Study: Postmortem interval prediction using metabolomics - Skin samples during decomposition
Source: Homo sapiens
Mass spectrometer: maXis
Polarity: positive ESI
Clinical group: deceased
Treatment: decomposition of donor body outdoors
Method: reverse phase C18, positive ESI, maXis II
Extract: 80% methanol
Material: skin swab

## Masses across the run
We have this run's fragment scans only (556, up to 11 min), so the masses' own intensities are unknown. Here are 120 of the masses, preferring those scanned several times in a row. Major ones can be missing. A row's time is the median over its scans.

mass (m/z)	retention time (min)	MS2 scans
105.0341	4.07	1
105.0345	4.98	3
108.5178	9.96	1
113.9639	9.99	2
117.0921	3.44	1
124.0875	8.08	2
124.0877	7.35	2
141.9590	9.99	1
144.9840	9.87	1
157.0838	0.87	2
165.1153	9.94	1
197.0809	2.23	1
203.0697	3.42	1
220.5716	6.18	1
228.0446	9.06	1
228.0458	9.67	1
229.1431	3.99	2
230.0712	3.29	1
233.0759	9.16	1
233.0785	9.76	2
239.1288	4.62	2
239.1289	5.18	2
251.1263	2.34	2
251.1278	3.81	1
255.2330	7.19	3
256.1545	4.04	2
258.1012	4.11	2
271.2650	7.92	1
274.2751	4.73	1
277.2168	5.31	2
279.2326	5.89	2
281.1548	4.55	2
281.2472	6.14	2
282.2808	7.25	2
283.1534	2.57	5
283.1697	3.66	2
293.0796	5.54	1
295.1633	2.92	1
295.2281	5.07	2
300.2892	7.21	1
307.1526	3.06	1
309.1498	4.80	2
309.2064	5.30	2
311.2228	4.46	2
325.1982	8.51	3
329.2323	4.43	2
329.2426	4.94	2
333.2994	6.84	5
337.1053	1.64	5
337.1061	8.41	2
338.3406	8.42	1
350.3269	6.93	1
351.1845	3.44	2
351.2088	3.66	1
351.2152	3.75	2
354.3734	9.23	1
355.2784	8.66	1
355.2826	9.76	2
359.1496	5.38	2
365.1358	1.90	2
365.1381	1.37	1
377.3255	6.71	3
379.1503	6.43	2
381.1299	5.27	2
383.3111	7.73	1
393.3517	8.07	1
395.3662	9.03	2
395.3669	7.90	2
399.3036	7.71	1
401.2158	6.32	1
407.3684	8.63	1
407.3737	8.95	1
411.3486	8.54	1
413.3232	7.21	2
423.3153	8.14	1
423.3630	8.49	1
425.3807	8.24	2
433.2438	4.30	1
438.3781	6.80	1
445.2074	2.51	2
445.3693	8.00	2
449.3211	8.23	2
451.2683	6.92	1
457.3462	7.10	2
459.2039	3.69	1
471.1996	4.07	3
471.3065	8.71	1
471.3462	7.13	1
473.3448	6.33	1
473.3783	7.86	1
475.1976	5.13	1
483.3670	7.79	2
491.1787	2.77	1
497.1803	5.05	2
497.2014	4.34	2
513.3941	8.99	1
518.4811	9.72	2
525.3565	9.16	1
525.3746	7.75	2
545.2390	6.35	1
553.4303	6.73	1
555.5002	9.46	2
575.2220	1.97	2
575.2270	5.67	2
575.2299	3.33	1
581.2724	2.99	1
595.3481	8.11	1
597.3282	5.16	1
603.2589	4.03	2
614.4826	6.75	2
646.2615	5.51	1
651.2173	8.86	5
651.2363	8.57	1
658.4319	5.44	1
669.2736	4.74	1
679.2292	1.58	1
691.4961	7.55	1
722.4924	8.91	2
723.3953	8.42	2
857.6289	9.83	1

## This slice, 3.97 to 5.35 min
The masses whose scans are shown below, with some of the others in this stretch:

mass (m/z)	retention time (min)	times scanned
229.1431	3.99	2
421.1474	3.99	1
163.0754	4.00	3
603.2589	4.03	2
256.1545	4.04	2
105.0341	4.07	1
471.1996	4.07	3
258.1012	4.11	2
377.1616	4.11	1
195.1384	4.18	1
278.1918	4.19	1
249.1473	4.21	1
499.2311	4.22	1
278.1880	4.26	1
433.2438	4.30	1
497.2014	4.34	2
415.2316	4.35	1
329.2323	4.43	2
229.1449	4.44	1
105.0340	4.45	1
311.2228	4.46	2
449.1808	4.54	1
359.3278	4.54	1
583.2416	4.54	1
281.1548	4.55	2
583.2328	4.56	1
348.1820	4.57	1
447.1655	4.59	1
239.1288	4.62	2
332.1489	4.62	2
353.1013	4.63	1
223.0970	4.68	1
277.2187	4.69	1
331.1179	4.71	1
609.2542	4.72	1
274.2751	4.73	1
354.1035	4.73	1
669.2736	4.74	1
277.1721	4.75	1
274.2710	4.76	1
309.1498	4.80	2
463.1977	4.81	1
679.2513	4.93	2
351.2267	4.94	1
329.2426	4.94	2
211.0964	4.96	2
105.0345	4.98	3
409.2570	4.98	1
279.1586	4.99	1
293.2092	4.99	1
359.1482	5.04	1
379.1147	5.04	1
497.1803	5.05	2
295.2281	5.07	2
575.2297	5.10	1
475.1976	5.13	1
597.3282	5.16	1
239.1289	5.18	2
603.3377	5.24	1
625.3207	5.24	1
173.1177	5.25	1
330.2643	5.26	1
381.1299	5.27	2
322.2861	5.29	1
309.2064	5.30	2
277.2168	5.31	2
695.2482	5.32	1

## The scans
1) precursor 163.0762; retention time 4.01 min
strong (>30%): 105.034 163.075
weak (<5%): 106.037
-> The ion is C10H11O2+. Possibly formed in the source. Confidence 1.00.
Assigned peaks:
105.034: C7H5O+ (loss of C3H6O)
163.075: precursor

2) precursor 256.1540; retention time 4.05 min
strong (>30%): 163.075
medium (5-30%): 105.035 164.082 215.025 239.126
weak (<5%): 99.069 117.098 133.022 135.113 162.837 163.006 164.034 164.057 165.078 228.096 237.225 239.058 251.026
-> Ion C13H22NO4+, likely [M+NH4]+ of C13H18O4; structure open. Confidence 0.96. Class: Benzene and substituted derivatives.
Assigned peaks:
105.035: C7H5O+
163.075: C10H11O2+
239.126: C13H19O4+ (loss of NH3)

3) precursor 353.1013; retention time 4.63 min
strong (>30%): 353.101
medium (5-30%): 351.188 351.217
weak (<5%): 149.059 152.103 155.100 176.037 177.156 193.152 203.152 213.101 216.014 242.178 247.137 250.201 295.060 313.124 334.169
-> The ion is C18H18NaO6+. This ion alone may not settle the call.

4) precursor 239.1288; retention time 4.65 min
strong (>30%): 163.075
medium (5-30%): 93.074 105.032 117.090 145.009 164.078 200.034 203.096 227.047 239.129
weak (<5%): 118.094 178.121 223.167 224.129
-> Ion C13H19O4+, likely [M+H]+ of C13H18O4; structure open. Confidence 0.89. Class: Benzene and substituted derivatives. A better scan would help confirm this.
Assigned peaks:
105.032: C7H5O+
117.090: C6H13O2+
163.075: C10H11O2+ (loss of C3H8O2)
239.129: precursor

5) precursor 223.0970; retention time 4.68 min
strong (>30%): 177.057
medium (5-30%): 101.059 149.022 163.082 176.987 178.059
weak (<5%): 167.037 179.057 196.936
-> The ion is C12H15O4+. A better scan would help confirm this. Some main peaks are unassigned, so the spectrum may be mixed.

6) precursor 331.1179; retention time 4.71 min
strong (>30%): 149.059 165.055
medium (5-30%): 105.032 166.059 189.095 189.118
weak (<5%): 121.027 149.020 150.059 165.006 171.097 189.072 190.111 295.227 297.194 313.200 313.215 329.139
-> Ion C18H19O6+, likely [M+H]+ of C18H18O6; structure open. Confidence 0.92. Class: Benzene and substituted derivatives. A better scan would help confirm this.
Chance of each structure for C18H18O6 [M+H]+:
0.07 O=C(OCCOCCOC(=O)c1ccc(O)cc1)c1ccccc1 (in silico)
0.04 O=C(OCCOCCOC(=O)c1ccccc1O)c1ccccc1 (in silico)
0.89 something else
Assigned peaks:
121.027: C7H5O2+
149.059: C9H9O2+
165.055: C9H9O3+

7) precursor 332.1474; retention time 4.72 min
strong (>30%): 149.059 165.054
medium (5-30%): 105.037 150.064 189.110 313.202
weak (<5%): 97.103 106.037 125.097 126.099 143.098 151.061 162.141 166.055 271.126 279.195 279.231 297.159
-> Ion C18H22NO5+, likely [M+NH4]+ of C18H18O5; structure open. A better scan would help confirm this. Confidence 0.86.
Chance of each structure for C18H18O5 [M+NH4]+:
0.43 Diethylene glycol dibenzoate, O=C(OCCOCCOC(=O)c1ccccc1)c1ccccc1
0.57 something else
Assigned peaks:
149.059: C9H9O2+
165.054: C9H9O3+
189.110: C9H17O4+

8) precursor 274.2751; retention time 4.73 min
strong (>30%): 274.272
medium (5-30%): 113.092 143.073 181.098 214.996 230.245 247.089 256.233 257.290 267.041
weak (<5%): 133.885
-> Tentative composition C16H36NO2+. A better scan would help confirm this.

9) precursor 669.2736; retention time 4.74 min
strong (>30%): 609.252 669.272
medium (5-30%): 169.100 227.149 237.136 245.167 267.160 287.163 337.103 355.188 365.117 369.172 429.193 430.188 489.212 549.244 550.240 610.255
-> Precursor loses C2H4O2 to 609.252, C6H12O6 to 489.212.

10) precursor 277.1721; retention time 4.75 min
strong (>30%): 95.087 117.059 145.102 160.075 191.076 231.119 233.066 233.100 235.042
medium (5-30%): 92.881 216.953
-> By mass alone: 145.102 C11H13+, 95.087 C7H11+.

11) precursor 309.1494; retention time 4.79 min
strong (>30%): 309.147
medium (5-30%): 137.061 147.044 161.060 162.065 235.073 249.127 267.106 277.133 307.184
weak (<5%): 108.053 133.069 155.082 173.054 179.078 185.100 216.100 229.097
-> Precursor loses C3H6 to 267.106, C2H4O2 to 249.127. By mass alone: 173.054 C6H9N2O4+.

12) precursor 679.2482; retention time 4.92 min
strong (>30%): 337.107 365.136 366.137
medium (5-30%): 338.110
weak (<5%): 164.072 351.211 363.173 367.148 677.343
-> Tentative formulas, best first: C29H43O18+ 0.08.

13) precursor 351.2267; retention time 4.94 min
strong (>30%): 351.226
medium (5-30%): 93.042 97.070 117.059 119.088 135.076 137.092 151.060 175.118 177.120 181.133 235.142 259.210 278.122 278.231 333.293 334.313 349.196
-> The ion is C17H32N2NaO4+. This ion alone may not settle the call.

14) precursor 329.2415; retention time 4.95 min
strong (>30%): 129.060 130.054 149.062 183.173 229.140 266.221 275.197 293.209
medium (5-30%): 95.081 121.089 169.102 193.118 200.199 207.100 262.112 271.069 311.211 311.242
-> The ion is C17H33N2O4+. A better scan would help confirm this.

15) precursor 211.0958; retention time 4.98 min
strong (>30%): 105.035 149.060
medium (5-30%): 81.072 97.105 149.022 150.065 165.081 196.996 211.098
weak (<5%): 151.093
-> [M+H]+ of C11H14O4, probably 2-(2-Hydroxyethoxy)ethyl benzoate, O=C(OCCOCCO)c1ccccc1. Confidence 0.76. Class: Benzene and substituted derivatives. A better scan would help confirm this.
Chance of each structure for C11H14O4 [M+H]+:
0.76 2-(2-Hydroxyethoxy)ethyl benzoate, O=C(OCCOCCO)c1ccccc1
0.24 something else
Assigned peaks:
105.035: C7H5O+ benzoyl
149.022: C8H5O3+
149.060: C9H9O2+ (*CCOC(=O)c1ccccc1)
211.098: precursor

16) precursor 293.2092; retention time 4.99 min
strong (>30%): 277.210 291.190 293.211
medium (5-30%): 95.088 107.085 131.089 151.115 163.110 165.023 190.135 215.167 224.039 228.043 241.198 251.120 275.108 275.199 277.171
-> Tentative composition C18H29O3+. A better scan would help confirm this. Some main peaks are unassigned, so the spectrum may be mixed.

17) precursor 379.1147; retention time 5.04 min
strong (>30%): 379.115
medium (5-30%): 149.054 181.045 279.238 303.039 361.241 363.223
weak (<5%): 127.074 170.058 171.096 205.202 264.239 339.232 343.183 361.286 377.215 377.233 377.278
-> Tentative composition C20H20NaO6+. This ion alone may not settle the call.

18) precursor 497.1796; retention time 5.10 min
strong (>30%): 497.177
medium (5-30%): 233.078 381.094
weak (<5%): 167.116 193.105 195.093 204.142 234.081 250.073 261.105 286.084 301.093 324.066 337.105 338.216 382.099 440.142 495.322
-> Ion C25H30NaO9+, likely [M+Na]+ of C25H30O9; structure open. Confidence 0.87. Class: Benzene and substituted derivatives.
Assigned peaks:
193.105: C8H17O5+
233.078: C11H14NaO4+
381.094: C19H18NaO7+
497.177: precursor

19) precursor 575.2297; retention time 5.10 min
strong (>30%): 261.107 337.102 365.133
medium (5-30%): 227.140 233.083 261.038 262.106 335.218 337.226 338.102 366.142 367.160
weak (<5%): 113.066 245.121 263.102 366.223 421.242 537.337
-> Tentative composition C31H36NaO9+. A better scan would help confirm this. Confidence 0.69.
Assigned peaks:
227.140: C14H20NaO+
233.083: C13H13O4+
263.102: C16H16NaO2+
337.102: C18H18NaO5+
365.133: C20H22NaO5+
421.242: C27H33O4+

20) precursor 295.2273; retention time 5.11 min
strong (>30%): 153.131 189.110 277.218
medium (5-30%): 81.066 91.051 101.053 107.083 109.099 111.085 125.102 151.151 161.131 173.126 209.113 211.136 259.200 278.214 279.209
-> Precursor loses H2O to 277.218.

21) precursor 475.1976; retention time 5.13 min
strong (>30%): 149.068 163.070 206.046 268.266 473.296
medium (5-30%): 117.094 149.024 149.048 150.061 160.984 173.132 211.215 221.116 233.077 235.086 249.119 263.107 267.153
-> Appears at about the same time as scan 18, and together they fit one molecule, C25H30O9, as [M+Na]+ there and [M+H]+ here. That would make the ion C25H31O9+.

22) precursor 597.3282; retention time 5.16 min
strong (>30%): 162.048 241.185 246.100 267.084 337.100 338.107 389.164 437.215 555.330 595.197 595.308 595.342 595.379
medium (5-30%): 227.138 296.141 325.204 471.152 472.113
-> Tentative composition C29H50NaO11+. This ion alone may not settle the call.

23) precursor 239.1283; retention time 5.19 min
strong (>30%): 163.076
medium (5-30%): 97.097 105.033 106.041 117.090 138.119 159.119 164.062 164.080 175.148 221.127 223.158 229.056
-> Ion C13H19O4+, likely [M+H]+ of C13H18O4; structure open. Confidence 0.95. Class: Benzene and substituted derivatives.
Assigned peaks:
105.033: C7H5O+
117.090: C6H13O2+
163.076: C10H11O2+ (loss of C3H8O2)

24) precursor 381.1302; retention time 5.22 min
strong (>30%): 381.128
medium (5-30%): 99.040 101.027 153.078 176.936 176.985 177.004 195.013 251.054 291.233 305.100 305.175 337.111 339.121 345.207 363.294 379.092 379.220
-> The ion is C20H22NaO6+. This ion alone may not settle the call.

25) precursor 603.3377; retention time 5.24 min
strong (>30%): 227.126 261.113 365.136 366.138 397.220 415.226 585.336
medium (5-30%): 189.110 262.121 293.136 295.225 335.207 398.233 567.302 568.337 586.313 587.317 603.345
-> The ion is C30H51O12+. A better scan would help confirm this.

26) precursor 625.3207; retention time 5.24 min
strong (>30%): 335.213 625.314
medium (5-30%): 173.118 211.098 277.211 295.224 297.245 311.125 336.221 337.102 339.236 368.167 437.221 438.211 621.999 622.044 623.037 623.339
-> Tentative composition C30H50NaO12+. This ion alone may not settle the call. Confidence 0.89.
Assigned peaks:
173.118: C9H17O3+
211.098: C11H15O4+
277.211: C16H30NaO2+
297.245: C18H33O3+
339.236: C16H35O7+
437.221: C23H33O8+
625.314: precursor

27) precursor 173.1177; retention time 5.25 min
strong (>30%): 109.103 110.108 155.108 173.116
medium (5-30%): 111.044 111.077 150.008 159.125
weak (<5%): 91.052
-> The ion is C9H17O3+. Confidence 1.00.
Assigned peaks:
109.103: C8H13+ (loss of CH2O2 + H2O)
111.044: C6H7O2+
155.108: C9H15O2+ (loss of H2O)
173.116: precursor

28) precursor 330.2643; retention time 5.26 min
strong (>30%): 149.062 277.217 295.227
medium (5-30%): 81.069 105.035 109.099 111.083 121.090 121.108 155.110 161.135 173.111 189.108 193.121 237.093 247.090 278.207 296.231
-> Tentative composition C18H36NO4+. Some main peaks are unassigned, so the spectrum may be mixed.

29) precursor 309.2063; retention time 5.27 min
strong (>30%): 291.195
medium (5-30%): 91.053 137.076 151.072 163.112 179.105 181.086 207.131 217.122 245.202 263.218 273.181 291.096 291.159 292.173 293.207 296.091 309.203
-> Tentative composition C18H29O4+.

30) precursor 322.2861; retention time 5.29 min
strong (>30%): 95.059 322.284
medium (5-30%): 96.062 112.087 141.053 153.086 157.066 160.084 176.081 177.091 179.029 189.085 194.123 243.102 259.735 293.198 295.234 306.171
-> Tentatively histamine-C14:0, CCCCCCCCCCCCCC(=O)NCCc1ncc[nH]1 or a related isomer (C19H35N3O, [M+H]+).

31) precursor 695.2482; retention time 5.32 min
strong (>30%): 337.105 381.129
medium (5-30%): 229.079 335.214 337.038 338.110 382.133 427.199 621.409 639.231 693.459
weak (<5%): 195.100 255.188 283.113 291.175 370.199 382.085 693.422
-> Tentative formulas, best first: C28H43N2O18+ 0.13.

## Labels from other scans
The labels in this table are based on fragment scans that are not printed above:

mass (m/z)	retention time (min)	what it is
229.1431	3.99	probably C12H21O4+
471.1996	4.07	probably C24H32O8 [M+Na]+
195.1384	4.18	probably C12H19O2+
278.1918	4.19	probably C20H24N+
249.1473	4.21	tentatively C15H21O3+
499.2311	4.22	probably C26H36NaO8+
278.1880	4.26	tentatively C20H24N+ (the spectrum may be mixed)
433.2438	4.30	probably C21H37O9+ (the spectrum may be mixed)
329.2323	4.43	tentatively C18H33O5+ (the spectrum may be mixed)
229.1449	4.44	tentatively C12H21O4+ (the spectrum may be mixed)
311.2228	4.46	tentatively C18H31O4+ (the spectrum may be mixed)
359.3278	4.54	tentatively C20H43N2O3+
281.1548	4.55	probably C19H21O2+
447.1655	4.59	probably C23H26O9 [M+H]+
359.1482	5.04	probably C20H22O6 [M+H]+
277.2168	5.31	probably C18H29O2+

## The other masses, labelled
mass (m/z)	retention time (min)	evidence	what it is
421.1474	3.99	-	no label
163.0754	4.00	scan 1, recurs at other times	C10H11O2+ (perhaps background, or a peak's tail)
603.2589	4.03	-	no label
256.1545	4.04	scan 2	probably C13H18O4 [M+NH4]+
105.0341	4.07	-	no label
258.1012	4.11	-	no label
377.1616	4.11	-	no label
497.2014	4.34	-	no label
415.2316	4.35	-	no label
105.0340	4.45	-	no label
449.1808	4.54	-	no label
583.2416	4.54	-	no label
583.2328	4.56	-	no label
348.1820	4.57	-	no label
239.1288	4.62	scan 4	probably C13H18O4 [M+H]+
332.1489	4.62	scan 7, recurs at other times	probably C18H18O5 [M+NH4]+ (perhaps background, or a peak's tail)
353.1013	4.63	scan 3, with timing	probably [M+Na]+ of the molecule that gives 331.1179 (C18H18O6)
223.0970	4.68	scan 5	probably C12H15O4+ (the spectrum may be mixed)
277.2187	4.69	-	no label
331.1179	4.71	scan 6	probably C18H18O6 [M+H]+
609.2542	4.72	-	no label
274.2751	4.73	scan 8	tentatively C16H36NO2+
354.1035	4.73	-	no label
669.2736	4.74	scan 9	no label
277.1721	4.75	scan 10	no label
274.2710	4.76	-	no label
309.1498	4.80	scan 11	no label
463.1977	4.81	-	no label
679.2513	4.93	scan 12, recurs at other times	no label (perhaps background, or a peak's tail)
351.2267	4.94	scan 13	probably C17H32N2NaO4+
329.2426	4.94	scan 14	probably C17H33N2O4+
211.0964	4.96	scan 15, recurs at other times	likely 2-(2-Hydroxyethoxy)ethyl benzoate, C11H14O4 [M+H]+, usually a lab contaminant (perhaps background, or a peak's tail)
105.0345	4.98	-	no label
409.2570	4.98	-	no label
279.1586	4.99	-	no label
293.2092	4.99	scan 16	tentatively C18H29O3+ (the spectrum may be mixed)
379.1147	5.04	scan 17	tentatively C20H20NaO6+
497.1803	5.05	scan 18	probably C25H30O9 [M+Na]+
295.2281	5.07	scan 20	no label
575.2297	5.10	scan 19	tentatively C31H36NaO9+
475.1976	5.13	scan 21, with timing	probably [M+H]+ of the molecule that gives 497.1803 (C25H30O9)
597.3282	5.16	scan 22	tentatively C29H50NaO11+
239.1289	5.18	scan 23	probably C13H18O4 [M+H]+
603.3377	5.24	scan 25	probably C30H51O12+
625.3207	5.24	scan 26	tentatively C30H50NaO12+
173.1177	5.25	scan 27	C9H17O3+
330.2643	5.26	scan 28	tentatively C18H36NO4+ (the spectrum may be mixed)
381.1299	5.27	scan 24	probably C20H22NaO6+
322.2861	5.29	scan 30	tentatively histamine-C14:0 or an isomer, C19H35N3O [M+H]+
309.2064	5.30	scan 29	tentatively C18H29O4+
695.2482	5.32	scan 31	no label

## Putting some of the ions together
- At 4.71 min, 2 masses probably come from one molecule, C18H18O6: 331.1179 [M+H]+ and 353.1013 [M+Na]+.
- At 5.05 min, 2 masses probably come from one molecule, C25H30O9: 497.1803 [M+Na]+ and 475.1976 [M+H]+.